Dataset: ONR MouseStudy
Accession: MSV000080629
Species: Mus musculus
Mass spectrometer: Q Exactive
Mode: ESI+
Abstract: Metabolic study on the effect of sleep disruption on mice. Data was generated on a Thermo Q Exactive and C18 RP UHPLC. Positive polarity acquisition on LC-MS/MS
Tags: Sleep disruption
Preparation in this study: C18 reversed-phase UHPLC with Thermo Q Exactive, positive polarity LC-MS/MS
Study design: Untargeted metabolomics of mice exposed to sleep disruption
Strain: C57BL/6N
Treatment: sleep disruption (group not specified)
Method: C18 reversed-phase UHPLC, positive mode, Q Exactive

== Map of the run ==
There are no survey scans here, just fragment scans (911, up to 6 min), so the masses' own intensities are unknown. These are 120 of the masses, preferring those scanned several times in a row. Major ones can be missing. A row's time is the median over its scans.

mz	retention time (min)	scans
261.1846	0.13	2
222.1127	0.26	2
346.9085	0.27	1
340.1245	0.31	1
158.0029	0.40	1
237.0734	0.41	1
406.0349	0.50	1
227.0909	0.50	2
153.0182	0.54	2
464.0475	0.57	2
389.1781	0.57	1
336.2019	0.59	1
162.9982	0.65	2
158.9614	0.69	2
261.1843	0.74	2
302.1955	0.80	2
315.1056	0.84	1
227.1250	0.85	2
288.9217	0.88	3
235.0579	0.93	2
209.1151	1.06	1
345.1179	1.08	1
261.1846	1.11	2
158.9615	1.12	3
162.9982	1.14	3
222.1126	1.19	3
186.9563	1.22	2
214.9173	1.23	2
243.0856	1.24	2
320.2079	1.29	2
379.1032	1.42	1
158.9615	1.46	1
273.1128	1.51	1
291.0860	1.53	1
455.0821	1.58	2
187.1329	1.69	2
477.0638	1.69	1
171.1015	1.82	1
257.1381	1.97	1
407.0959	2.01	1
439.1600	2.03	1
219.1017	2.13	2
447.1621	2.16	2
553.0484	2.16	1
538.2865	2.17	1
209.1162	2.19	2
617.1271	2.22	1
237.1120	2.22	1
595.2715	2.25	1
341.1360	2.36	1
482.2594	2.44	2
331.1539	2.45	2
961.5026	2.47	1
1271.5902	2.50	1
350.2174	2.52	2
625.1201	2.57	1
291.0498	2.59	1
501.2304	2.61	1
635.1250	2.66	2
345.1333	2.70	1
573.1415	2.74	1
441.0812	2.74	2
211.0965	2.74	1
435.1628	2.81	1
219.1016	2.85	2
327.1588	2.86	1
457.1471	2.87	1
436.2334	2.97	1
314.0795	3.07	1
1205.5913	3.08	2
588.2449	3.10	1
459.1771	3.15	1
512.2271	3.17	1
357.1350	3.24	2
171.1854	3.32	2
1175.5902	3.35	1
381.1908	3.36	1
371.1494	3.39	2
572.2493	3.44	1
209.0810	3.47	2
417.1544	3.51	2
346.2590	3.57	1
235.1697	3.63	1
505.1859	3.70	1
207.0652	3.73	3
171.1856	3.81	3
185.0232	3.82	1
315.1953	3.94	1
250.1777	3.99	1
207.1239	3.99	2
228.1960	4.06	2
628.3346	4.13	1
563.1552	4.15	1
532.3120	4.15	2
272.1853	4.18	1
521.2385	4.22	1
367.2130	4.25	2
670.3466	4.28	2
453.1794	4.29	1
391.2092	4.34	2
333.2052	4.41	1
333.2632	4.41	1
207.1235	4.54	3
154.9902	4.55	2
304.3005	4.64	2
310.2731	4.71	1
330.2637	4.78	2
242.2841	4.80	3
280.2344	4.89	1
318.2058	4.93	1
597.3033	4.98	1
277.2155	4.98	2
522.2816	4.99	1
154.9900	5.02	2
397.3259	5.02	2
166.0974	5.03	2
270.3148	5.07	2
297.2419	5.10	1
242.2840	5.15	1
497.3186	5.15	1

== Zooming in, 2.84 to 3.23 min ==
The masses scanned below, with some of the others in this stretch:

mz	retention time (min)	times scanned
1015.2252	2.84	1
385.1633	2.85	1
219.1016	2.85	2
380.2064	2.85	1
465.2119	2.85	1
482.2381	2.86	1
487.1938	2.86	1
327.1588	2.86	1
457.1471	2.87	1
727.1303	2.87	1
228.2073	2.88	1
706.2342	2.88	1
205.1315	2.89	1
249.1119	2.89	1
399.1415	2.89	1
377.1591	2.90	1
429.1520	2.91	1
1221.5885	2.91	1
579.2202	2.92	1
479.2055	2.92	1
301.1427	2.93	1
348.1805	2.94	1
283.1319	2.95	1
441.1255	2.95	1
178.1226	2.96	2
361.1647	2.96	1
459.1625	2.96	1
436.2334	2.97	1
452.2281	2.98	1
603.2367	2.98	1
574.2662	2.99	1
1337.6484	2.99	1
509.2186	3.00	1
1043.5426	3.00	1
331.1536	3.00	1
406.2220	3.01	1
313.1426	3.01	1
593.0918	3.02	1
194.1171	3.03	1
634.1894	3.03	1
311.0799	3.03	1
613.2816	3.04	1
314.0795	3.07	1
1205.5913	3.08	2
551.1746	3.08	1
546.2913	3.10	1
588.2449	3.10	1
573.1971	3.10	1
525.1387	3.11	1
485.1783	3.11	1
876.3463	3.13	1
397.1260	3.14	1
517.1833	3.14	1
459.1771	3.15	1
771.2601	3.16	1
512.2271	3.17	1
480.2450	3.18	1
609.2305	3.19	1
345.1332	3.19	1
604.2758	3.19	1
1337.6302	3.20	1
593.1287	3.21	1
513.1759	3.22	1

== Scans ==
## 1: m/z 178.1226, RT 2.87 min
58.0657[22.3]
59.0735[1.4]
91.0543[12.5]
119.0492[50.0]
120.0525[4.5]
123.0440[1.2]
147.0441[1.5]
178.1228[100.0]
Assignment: Composition C11H16NO+; not identified further. Likely class: Benzene and substituted derivatives.
Candidates for C11H16NO [M]+, with the chance of each: (3-formylphenyl)methyl-trimethylazanium, C[N+](C)(C)Cc1cccc(C=O)c1 (34%); (2-formylphenyl)methyl-trimethylazanium, C[N+](C)(C)Cc1ccccc1C=O (27%); trimethyl(phenacyl)azanium, C[N+](C)(C)CC(=O)c1ccccc1 (16%); (4-formylphenyl)methyl-trimethylazanium, C[N+](C)(C)Cc1ccc(C=O)cc1 (4%); something else (19%)
Peaks: 178.1228 = C11H16NO+ (precursor); 119.0492 = C8H7O+ loss of C3H9N; 91.0543 = C7H7+ loss of C4H9NO; 58.0657 = C3H8N+

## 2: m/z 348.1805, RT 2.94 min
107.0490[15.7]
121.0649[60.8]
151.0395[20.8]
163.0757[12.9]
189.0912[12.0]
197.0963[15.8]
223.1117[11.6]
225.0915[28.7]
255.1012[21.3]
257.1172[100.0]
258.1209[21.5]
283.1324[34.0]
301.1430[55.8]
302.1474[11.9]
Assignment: Best ion formula, uncertain: C19H26NO5+.
Peaks: 301.1430 = C18H21O4+ loss of CH5NO; 283.1324 = C18H19O3+; 257.1172 = C16H17O3+ loss of C3H9NO2; 255.1012 = C16H15O3+; 223.1117 = C16H15O+; 197.0963 = C14H13O+; 189.0912 = C12H13O2+; 163.0757 = C10H11O2+; 151.0395 = C8H7O3+; 121.0649 = C8H9O+; 107.0490 = C7H7O+

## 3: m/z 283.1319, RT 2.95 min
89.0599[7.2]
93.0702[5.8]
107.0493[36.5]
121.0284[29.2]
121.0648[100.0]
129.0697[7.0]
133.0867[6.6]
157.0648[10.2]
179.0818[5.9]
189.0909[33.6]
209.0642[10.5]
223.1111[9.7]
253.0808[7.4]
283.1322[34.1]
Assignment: Composition C18H19O3+; not identified further.
Candidates for C18H18O3 [M+H]+, with the chance of each: Oc1ccc(C2Oc3ccc(O)cc3C3CCCC32)cc1 (35%); something else (65%)
Peaks: 283.1322 = C18H19O3+ (precursor); 223.1111 = C16H15O+ loss of C2H4O2; 189.0909 = C12H13O2+ loss of C6H6O; 157.0648 = C11H9O+; 129.0697 = C10H9+; 121.0648 = C8H9O+; 121.0284 = C7H5O2+; 107.0493 = C7H7O+; 93.0702 = C7H9+

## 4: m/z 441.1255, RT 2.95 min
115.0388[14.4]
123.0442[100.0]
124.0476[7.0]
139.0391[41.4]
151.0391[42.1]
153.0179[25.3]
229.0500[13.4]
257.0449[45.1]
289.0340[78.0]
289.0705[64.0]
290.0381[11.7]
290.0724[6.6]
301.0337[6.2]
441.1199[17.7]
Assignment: Candidate ion formulas, none certain: C17H21N4O10+ 0.29; C18H25N4O5S2+ 0.09. Low-mass fragments fit 139.0391 C7H7O3+, 115.0388 C5H7O3+.

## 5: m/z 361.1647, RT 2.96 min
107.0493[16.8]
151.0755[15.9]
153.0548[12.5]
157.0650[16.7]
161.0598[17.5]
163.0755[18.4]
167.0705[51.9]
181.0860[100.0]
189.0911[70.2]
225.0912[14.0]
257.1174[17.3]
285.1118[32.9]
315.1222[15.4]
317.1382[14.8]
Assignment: Composition C20H25O6+; not identified further.
Peaks: 317.1382 = C18H21O5+ loss of C2H4O; 315.1222 = C18H19O5+ loss of C2H6O; 285.1118 = C17H17O4+ loss of C3H8O2; 257.1174 = C16H17O3+; 225.0912 = C15H13O2+; 189.0911 = C12H13O2+; 181.0860 = C10H13O3+; 167.0705 = C9H11O3+; 163.0755 = C10H11O2+; 161.0598 = C10H9O2+; 157.0650 = C11H9O+; 153.0548 = C8H9O3+; 151.0755 = C9H11O2+; 107.0493 = C7H7O+

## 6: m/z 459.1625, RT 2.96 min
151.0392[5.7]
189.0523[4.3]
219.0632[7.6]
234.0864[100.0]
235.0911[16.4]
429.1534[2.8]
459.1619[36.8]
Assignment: Ion C22H28NaO9+, likely [M+Na]+ of C22H28O9; structure open.
Candidates for C22H28O9 [M+Na]+, with the chance of each: COc1cc(C(=O)C(CO)Oc2c(OC)cc(CCCO)cc2OC)cc(OC)c1O (in silico) (17%); something else (83%)
Peaks: 459.1619 = C22H28NaO9+ (precursor); 234.0864 = C11H15NaO4+•; 219.0632 = C10H12NaO4+; 189.0523 = C9H10NaO3+; 151.0392 = C8H7O3+

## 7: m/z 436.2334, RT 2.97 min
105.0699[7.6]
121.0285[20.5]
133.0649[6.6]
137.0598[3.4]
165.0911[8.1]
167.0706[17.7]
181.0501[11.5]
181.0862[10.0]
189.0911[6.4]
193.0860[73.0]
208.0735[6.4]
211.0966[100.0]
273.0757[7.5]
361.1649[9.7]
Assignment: Best ion formula, uncertain: C23H34NO7+.
Peaks: 361.1649 = C20H25O6+ loss of C3H9NO; 211.0966 = C11H15O4+; 193.0860 = C11H13O3+; 189.0911 = C12H13O2+; 181.0862 = C10H13O3+; 181.0501 = C9H9O4+; 167.0706 = C9H11O3+; 165.0911 = C10H13O2+; 133.0649 = C9H9O+; 121.0285 = C7H5O2+; 105.0699 = C8H9+

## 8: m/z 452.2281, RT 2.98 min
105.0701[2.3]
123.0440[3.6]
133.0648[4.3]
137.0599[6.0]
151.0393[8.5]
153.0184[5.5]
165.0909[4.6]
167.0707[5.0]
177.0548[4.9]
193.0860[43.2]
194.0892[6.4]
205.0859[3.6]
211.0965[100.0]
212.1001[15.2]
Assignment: Ion C23H34NO8+, likely [M+NH4]+ of C23H30O8; structure open.
Peaks: 211.0965 = C11H15O4+; 193.0860 = C11H13O3+; 177.0548 = C10H9O3+; 167.0707 = C9H11O3+; 165.0909 = C10H13O2+; 153.0184 = C7H5O4+; 151.0393 = C8H7O3+; 137.0599 = C8H9O2+; 133.0648 = C9H9O+

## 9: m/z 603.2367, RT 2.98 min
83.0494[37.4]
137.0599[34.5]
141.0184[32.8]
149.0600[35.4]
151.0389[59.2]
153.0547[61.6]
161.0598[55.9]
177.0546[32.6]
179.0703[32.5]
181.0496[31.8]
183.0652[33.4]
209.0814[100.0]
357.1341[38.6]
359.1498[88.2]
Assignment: Candidate ion formulas, none certain: C38H35O7+ 0.42. Low-mass fragments fit 83.0494 C5H7O+.

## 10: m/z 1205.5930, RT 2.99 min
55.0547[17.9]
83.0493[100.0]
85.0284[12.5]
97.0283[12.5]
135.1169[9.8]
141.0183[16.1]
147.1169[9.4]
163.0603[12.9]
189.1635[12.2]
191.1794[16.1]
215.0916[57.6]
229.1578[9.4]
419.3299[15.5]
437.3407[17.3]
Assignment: Likely CC=C(C)C(=O)OC1CC(C)(C)CC2C3=CCC4C5(C)CCC(OC6OC(C(=O)O)C(O)C(O)C6OC6OC(CO)C(O)C(OC7OCC(O)C(O)C7OC7OC(CO)C(O)C(O)C7O)C6O)C(C)(C)C5CCC4(C)C3(C)C(O)C(O)C12CO or a close isomer (C58H92O26, [M+H]+).
Peaks: 437.3407 = C30H45O2+; 419.3299 = C30H43O+; 229.1578 = C16H21O+; 215.0916 = C10H15O5+; 191.1794 = C14H23+; 189.1635 = C14H21+; 163.0603 = C6H11O5+; 147.1169 = C11H15+; 141.0183 = C6H5O4+; 135.1169 = C10H15+; 97.0283 = C5H5O2+; 85.0284 = C4H5O2+; 83.0493 = C5H7O+; 55.0547 = C4H7+

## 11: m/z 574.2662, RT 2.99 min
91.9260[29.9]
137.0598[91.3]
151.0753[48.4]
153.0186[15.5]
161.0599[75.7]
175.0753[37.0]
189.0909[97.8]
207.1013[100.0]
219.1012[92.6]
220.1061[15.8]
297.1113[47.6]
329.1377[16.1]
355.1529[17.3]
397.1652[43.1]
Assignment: Ion C30H40NO10+, likely [M+NH4]+ of C30H36O10; structure open.
Candidates for C30H36O10 [M+NH4]+, with the chance of each: COc1cc(C(O)C(CO)Oc2ccc(C3Oc4c(OC)cc(CCCO)cc4C3CO)cc2OC)ccc1O (19%); something else (81%)
Peaks: 397.1652 = C23H25O6+; 355.1529 = C21H23O5+; 329.1377 = C19H21O5+; 297.1113 = C18H17O4+; 219.1012 = C13H15O3+; 207.1013 = C12H15O3+; 189.0909 = C12H13O2+; 175.0753 = C11H11O2+; 161.0599 = C10H9O2+; 153.0186 = C7H5O4+; 151.0753 = C9H11O2+; 137.0598 = C8H9O2+

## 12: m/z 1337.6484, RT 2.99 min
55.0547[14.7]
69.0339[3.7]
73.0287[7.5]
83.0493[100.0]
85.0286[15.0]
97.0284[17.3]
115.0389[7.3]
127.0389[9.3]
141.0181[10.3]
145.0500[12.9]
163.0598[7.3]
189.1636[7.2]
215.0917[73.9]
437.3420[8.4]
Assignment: Low-mass fragments fit 115.0389 C5H7O3+, 85.0286 C4H5O2+, 83.0493 C5H7O+, 73.0287 C3H5O2+, 55.0547 C4H7+.

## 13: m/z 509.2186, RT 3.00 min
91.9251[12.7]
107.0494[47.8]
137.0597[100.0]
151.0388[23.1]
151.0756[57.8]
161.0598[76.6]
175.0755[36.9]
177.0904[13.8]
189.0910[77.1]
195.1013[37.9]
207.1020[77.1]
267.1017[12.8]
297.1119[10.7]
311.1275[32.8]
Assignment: Ion C29H33O8+, likely [M+H]+ of C29H32O8; structure open.
Peaks: 311.1275 = C19H19O4+; 297.1119 = C18H17O4+; 267.1017 = C17H15O3+; 207.1020 = C12H15O3+; 195.1013 = C11H15O3+; 189.0910 = C12H13O2+; 177.0904 = C11H13O2+; 175.0755 = C11H11O2+; 161.0598 = C10H9O2+; 151.0756 = C9H11O2+; 151.0388 = C8H7O3+; 137.0597 = C8H9O2+; 107.0494 = C7H7O+

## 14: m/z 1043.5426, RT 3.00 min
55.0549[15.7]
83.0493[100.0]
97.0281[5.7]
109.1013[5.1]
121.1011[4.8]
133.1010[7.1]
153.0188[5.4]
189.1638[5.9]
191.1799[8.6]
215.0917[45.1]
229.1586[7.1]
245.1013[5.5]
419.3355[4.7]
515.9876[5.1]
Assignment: Best ion formula, uncertain: C52H83O21+.
Peaks: 419.3355 = C23H47O6+; 245.1013 = C11H17O6+; 229.1586 = C16H21O+; 215.0917 = C10H15O5+; 191.1799 = C14H23+; 189.1638 = C14H21+; 153.0188 = C7H5O4+; 133.1010 = C10H13+; 121.1011 = C9H13+; 109.1013 = C8H13+; 97.0281 = C5H5O2+; 83.0493 = C5H7O+; 55.0549 = C4H7+

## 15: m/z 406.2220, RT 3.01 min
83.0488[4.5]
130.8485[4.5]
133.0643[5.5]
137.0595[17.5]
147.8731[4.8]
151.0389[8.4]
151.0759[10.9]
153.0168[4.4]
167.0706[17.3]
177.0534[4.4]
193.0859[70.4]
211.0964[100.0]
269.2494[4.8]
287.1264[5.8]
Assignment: Best ion formula, uncertain: C22H32NO6+.
Peaks: 287.1264 = C17H19O4+; 211.0964 = C11H15O4+; 193.0859 = C11H13O3+; 167.0706 = C9H11O3+; 151.0759 = C9H11O2+; 151.0389 = C8H7O3+; 137.0595 = C8H9O2+; 133.0643 = C9H9O+; 83.0488 = C5H7O+

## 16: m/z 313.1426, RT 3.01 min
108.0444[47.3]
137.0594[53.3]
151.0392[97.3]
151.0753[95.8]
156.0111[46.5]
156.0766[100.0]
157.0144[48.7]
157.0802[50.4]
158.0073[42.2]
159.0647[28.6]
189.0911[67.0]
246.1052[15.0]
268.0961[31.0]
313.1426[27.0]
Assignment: Ion C19H21O4+, likely [M+H]+ of C19H20O4; structure open.

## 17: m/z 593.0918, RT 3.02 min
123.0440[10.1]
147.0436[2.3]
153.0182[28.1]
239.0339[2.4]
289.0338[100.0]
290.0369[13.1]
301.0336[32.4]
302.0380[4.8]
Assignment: Candidate ion formulas, none certain: C29H21O14+ 0.81. Under C29H21O14+: fragment formulas: 301.0336 C15H9O7+, 289.0338 C14H9O7+, 153.0182 C7H5O4+, 123.0440 C7H7O2+.

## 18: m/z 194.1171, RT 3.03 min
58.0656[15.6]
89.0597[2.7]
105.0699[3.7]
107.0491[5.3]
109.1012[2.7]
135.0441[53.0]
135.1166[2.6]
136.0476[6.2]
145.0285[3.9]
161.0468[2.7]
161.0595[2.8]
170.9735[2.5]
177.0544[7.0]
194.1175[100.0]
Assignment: Composition C11H16NO2+; not identified further.
Candidates for C11H16NO2 [M]+, with the chance of each: (4-carboxyphenyl)methyl-trimethylazanium, C[N+](C)(C)Cc1ccc(C(=O)O)cc1 (15%); something else (85%)
Peaks: 194.1175 = C11H16NO2+ (precursor); 135.1166 = C10H15+ loss of CHNO2; 135.0441 = C8H7O2+ loss of C3H9N; 109.1012 = C8H13+ loss of C3H3NO2; 107.0491 = C7H7O+ loss of C4H9NO; 105.0699 = C8H9+ loss of C3H7NO2; 58.0656 = C3H8N+

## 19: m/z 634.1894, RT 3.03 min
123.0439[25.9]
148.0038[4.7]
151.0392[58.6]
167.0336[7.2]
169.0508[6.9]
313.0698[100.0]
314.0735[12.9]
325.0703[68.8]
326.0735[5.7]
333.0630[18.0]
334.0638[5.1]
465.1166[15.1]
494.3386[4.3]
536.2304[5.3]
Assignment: Candidate ion formulas, none certain: C31H33NNaO12+ 0.13.

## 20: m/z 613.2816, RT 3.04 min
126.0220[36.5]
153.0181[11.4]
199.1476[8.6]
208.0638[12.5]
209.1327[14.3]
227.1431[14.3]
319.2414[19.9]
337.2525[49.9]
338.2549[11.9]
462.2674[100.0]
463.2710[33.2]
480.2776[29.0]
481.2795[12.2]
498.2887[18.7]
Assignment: Tentatively 3-Sulfocholyltaurine, CC(CCC(=O)NCCS(=O)(=O)O)C1CCC2C3C(O)CC4CC(OS(=O)(=O)O)CCC4(C)C3CC(O)C12C or a related isomer (C26H45NO10S2, [M+NH4]+). Likely class: Steroids and steroid derivatives.
Candidates for C26H45NO10S2 [M+NH4]+, with the chance of each: 3-Sulfocholyltaurine, CC(CCC(=O)NCCS(=O)(=O)O)C1CCC2C3C(O)CC4CC(OS(=O)(=O)O)CCC4(C)C3CC(O)C12C (28%); CC(CCC(=O)NCCS(=O)(=O)O)C1CCC2C3C(OS(=O)(=O)O)CC4CC(O)CCC4(C)C3CC(O)C12C (14%); CC(CCC(=O)NCCS(=O)(=O)O)C1CCC2C3C(O)CC4CC(O)CCC4(C)C3CC(OS(=O)(=O)O)C12C (in silico) (3%); something else (55%)
Peaks: 480.2776 = C22H42NO10+; 462.2674 = C22H40NO9+; 227.1431 = C16H19O+; 208.0638 = C7H14NO4S+; 199.1476 = C15H19+; 153.0181 = C7H5O4+; 126.0220 = C2H8NO3S+

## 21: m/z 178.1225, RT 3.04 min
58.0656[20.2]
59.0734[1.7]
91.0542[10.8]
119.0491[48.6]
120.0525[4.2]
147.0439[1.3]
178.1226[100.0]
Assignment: Composition C11H16NO+; not identified further. Likely class: Benzene and substituted derivatives.
Candidates for C11H16NO [M]+, with the chance of each: (3-formylphenyl)methyl-trimethylazanium, C[N+](C)(C)Cc1cccc(C=O)c1 (34%); (2-formylphenyl)methyl-trimethylazanium, C[N+](C)(C)Cc1ccccc1C=O (27%); trimethyl(phenacyl)azanium, C[N+](C)(C)CC(=O)c1ccccc1 (16%); (4-formylphenyl)methyl-trimethylazanium, C[N+](C)(C)Cc1ccc(C=O)cc1 (4%); something else (19%)
Peaks: 178.1226 = C11H16NO+ (precursor); 119.0491 = C8H7O+ loss of C3H9N; 91.0542 = C7H7+ loss of C4H9NO; 58.0656 = C3H8N+

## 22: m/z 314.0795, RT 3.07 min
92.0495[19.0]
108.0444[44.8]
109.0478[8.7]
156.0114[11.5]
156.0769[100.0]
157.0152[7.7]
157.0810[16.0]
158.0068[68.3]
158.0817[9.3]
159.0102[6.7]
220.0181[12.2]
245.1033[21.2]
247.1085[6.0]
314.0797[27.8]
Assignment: Candidate ion formulas, none certain: C12H16N3O5S+ 0.17. Low-mass fragments fit 158.0817 C7H12NO3+, 92.0495 C6H6N+.

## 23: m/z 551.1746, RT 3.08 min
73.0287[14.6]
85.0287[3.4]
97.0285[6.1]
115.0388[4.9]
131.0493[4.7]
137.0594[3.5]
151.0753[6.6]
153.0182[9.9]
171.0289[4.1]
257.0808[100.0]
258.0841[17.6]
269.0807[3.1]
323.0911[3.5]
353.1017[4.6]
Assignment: Ion C26H31O13+, likely [M+H]+ of C26H30O13; structure open. Likely class: Flavonoids.
Candidates for C26H30O13 [M+H]+, with the chance of each: O=C1CC(c2ccccc2)Oc2cc(OC3OC(COC4OCC(O)C(O)C4O)C(O)C(O)C3O)cc(O)c21 (in silico) (13%); O=C1CC(c2ccccc2)Oc2cc(OC3OC(CO)C(O)C(O)C3OC3OCC(O)C(O)C3O)cc(O)c21 (6%); something else (81%)
Peaks: 353.1017 = C20H17O6+; 257.0808 = C15H13O4+; 171.0289 = C7H7O5+; 153.0182 = C7H5O4+; 151.0753 = C9H11O2+; 131.0493 = C9H7O+; 115.0388 = C5H7O3+; 97.0285 = C5H5O2+; 73.0287 = C3H5O2+

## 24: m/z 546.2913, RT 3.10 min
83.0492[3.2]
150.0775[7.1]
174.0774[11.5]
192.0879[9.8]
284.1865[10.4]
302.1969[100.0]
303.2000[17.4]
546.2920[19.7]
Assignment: Not annotated.

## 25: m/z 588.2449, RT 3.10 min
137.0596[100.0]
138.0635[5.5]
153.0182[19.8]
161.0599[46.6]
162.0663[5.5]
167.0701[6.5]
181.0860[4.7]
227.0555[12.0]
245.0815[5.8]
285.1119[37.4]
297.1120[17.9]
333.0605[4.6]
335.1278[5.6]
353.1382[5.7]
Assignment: Ion C30H38NO11+, likely [M+NH4]+ of C30H34O11; structure open.
Peaks: 353.1382 = C21H21O5+; 335.1278 = C21H19O4+; 333.0605 = C16H13O8+; 297.1120 = C18H17O4+; 285.1119 = C17H17O4+; 245.0815 = C14H13O4+; 227.0555 = C10H11O6+; 181.0860 = C10H13O3+; 167.0701 = C9H11O3+; 161.0599 = C10H9O2+; 153.0182 = C7H5O4+; 137.0596 = C8H9O2+

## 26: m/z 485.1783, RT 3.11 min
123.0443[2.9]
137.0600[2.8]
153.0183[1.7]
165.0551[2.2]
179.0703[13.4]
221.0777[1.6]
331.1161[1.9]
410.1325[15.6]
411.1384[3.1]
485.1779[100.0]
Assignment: Best ion formula, uncertain: C24H30NaO9+.
Peaks: 485.1779 = C24H30NaO9+ (precursor); 410.1325 = C21H23NaO7+•; 221.0777 = C10H14NaO4+; 179.0703 = C10H11O3+; 165.0551 = C9H9O3+; 153.0183 = C7H5O4+; 137.0600 = C8H9O2+; 123.0443 = C7H7O2+

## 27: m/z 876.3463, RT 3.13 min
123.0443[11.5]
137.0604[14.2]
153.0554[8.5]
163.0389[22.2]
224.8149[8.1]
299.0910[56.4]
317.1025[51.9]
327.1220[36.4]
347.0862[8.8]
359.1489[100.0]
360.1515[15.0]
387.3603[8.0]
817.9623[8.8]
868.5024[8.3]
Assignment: Low-mass fragments fit 153.0554 C8H9O3+, 137.0604 C8H9O2+, 123.0443 C7H7O2+.

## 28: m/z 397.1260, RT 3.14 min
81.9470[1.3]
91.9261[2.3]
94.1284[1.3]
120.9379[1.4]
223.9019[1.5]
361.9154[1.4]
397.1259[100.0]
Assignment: Composition C20H22NaO7+; not identified further. This ion alone may not settle the call.

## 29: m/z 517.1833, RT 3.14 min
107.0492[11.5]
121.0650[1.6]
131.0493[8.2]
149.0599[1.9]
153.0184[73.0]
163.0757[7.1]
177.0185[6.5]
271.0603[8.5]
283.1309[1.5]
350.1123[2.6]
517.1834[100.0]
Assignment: Candidate ion formulas, none certain: C28H30NaO8+ 0.42.

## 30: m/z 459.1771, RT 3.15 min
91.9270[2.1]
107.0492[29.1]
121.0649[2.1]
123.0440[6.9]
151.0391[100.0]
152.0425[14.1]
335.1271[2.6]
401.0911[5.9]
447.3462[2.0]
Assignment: Candidate ion formulas, none certain: C23H27N2O8+ 0.16.

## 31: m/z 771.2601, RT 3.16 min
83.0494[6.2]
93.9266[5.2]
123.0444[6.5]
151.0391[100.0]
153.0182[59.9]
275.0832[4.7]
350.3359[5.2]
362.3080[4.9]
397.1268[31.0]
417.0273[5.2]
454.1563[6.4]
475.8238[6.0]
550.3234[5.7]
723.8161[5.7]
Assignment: Tentatively Nortrachelogenin, COc1cc(CC2COC(=O)C2(O)Cc2ccc(O)c(OC)c2)ccc1O or a related isomer (C20H22O7, [2M+Na]+). This ion alone may not settle the call.
Peaks: 417.0273 = C13H14NaO14+; 153.0182 = C7H5O4+; 151.0391 = C8H7O3+; 123.0444 = C7H7O2+; 83.0494 = C5H7O+

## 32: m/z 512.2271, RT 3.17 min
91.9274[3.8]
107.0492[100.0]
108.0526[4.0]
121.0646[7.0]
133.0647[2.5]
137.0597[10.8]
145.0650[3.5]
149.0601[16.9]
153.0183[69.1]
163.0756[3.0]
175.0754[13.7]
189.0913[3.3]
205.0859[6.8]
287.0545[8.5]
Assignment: Best ion formula, uncertain: C23H39NNaO8S+. This ion alone may not settle the call.
Peaks: 287.0545 = C10H16NaO6S+; 205.0859 = C12H13O3+; 175.0754 = C11H11O2+; 153.0183 = C7H5O4+; 149.0601 = C9H9O2+; 137.0597 = C8H9O2+; 121.0646 = C8H9O+; 107.0492 = C7H7O+

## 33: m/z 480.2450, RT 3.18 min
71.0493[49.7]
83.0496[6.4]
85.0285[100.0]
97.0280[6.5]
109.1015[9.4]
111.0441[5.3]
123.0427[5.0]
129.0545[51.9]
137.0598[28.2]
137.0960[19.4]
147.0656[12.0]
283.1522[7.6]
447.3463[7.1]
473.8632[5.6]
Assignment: Low-mass fragments fit 109.1015 C8H13+, 85.0285 C4H5O2+, 83.0496 C5H7O+, 71.0493 C4H7O+.

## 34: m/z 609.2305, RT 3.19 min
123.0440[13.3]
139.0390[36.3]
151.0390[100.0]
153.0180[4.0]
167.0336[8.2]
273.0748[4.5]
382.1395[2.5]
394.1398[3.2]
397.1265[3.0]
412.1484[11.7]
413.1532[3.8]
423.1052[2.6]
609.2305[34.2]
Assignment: Ion C31H38NaO11+, likely [M+Na]+ of C31H38O11; structure open. A better scan would help confirm this.
Candidates for C31H38O11 [M+Na]+, with the chance of each: COc1cc(C(O)C(CO)Oc2c(OC)cc(C3Oc4c(OC)cc(CCCO)cc4C3CO)cc2OC)ccc1O (10%); COc1cc(CC2COC(c3cc(OC)c(OC(CO)C(O)c4ccc(O)c(OC)c4)c(OC)c3)C2CO)ccc1O (5%); something else (85%)
Peaks: 609.2305 = C31H38NaO11+ (precursor); 412.1484 = C21H25NaO7+•; 167.0336 = C8H7O4+; 153.0180 = C7H5O4+; 151.0390 = C8H7O3+; 139.0390 = C7H7O3+; 123.0440 = C7H7O2+

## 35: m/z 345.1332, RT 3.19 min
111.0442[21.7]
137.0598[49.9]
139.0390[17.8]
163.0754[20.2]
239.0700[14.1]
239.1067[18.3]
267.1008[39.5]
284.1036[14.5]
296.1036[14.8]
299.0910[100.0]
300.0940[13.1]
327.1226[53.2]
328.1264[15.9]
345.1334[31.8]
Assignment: Ion C19H21O6+, likely [M+H]+ of C19H20O6; structure open. Likely class: 2-arylbenzofuran flavonoids.
Peaks: 345.1334 = C19H21O6+ (precursor); 327.1226 = C19H19O5+ loss of H2O; 299.0910 = C17H15O5+ loss of C2H6O; 296.1036 = C18H16O4+•; 284.1036 = C17H16O4+•; 267.1008 = C17H15O3+ loss of C2H6O3; 239.1067 = C16H15O2+; 239.0700 = C15H11O3+; 163.0754 = C10H11O2+; 139.0390 = C7H7O3+; 137.0598 = C8H9O2+; 111.0442 = C6H7O2+

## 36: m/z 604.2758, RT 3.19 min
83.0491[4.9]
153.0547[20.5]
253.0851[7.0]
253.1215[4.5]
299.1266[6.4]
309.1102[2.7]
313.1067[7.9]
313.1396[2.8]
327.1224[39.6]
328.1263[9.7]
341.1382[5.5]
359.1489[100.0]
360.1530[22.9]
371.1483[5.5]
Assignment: Comes out with scan 34, and together they fit one molecule, C31H38O11, as [M+Na]+ there and [M+NH4]+ here. So this ion is probably C31H42NO11+.
Peaks: 371.1483 = C21H23O6+; 359.1489 = C20H23O6+; 341.1382 = C20H21O5+; 327.1224 = C19H19O5+; 313.1067 = C18H17O5+; 299.1266 = C18H19O4+; 253.1215 = C17H17O2+; 253.0851 = C16H13O3+; 153.0547 = C8H9O3+; 83.0491 = C5H7O+

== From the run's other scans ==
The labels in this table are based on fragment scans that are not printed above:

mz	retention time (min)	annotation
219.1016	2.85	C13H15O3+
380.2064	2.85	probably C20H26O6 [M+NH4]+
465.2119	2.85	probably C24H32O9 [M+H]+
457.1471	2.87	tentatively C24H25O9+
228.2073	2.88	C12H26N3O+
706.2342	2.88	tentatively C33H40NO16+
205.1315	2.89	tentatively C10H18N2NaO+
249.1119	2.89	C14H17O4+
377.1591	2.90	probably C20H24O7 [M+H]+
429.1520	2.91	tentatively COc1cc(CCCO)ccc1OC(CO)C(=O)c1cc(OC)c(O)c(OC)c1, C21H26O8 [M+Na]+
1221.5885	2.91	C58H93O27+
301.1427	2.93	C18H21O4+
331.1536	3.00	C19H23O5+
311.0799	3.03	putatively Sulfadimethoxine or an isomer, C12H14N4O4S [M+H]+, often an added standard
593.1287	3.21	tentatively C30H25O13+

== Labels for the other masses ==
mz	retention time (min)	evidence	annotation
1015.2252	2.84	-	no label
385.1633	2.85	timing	probably [M+Na]+ of the molecule that gives 380.2064 (C20H26O6)
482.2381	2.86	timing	probably [M+NH4]+ of the molecule that gives 465.2119 (C24H32O9)
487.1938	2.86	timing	probably [M+Na]+ of the molecule that gives 465.2119 (C24H32O9)
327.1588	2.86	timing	probably [M+H-2H2O]+ of the molecule that gives 380.2064 (C20H26O6)
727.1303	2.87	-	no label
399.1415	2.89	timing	probably [M+Na]+ of the molecule that gives 377.1591 (C20H24O7)
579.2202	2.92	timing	probably [M+Na]+ of the molecule that gives 574.2662 (C30H36O10)
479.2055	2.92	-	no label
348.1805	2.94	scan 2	tentatively C19H26NO5+
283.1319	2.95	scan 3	C18H19O3+
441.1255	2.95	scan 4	no label
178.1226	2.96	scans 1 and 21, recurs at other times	C11H16NO+ (perhaps background, or a peak's tail)
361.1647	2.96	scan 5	C20H25O6+
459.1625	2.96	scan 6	probably C22H28O9 [M+Na]+
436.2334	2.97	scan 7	tentatively C23H34NO7+
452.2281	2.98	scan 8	probably C23H30O8 [M+NH4]+
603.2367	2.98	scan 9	no label
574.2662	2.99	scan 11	probably C30H36O10 [M+NH4]+
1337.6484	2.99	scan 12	no label
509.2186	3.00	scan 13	probably C29H32O8 [M+H]+
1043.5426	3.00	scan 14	tentatively C52H83O21+
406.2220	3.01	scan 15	tentatively C22H32NO6+
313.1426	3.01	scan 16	probably C19H20O4 [M+H]+
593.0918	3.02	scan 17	no label
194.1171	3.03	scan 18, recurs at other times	C11H16NO2+ (perhaps background, or a peak's tail)
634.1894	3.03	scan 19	no label
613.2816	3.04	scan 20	tentatively 3-Sulfocholyltaurine or an isomer, C26H45NO10S2 [M+NH4]+
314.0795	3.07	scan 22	no label
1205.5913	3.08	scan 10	likely CC=C(C)C(=O)OC1CC(C)(C)CC2C3=CCC4C5(C)CCC(OC6OC(C(=O)O)C(O)C(O)C6OC6OC(CO)C(O)C(OC7OCC(O)C(O)C7OC7OC(CO)C(O)C(O)C7O)C6O)C(C)(C)C5CCC4(C)C3(C)C(O)C(O)C12CO or an isomer, C58H92O26 [M+H]+
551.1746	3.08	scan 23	probably C26H30O13 [M+H]+
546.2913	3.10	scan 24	no label
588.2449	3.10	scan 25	probably C30H34O11 [M+NH4]+
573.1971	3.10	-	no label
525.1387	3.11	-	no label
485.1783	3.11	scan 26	tentatively C24H30NaO9+
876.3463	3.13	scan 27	no label
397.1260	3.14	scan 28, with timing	probably [M+Na]+ of the molecule that gives 771.2601 (tentatively Nortrachelogenin or an isomer)
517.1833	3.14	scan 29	no label
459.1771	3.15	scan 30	no label
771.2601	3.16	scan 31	tentatively Nortrachelogenin or an isomer, C20H22O7 [2M+Na]+
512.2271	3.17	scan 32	tentatively C23H39NNaO8S+
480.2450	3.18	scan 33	no label
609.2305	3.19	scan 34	probably C31H38O11 [M+Na]+
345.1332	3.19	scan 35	probably C19H20O6 [M+H]+
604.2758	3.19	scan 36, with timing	probably [M+NH4]+ of the molecule that gives 609.2305 (C31H38O11)
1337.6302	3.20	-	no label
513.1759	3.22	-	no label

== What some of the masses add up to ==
- At 2.85 min, 3 masses probably come from one molecule, C20H26O6: 380.2064 [M+NH4]+, 385.1633 [M+Na]+ and 327.1588 [M+H-2H2O]+.
- At 2.85 min, 3 masses probably come from one molecule, C24H32O9: 465.2119 [M+H]+, 487.1938 [M+Na]+ and 482.2381 [M+NH4]+.
- At 2.90 min, 2 masses probably come from one molecule, C20H24O7: 377.1591 [M+H]+ and 399.1415 [M+Na]+.
- At 2.99 min, 2 masses probably come from one molecule, C30H36O10: 574.2662 [M+NH4]+ and 579.2202 [M+Na]+.
- At 3.16 min, 2 masses probably come from one molecule, tentatively Nortrachelogenin or an isomer (C20H22O7): 771.2601 [2M+Na]+ and 397.1260 [M+Na]+.
- At 3.19 min, 2 masses probably come from one molecule, C31H38O11: 609.2305 [M+Na]+ and 604.2758 [M+NH4]+.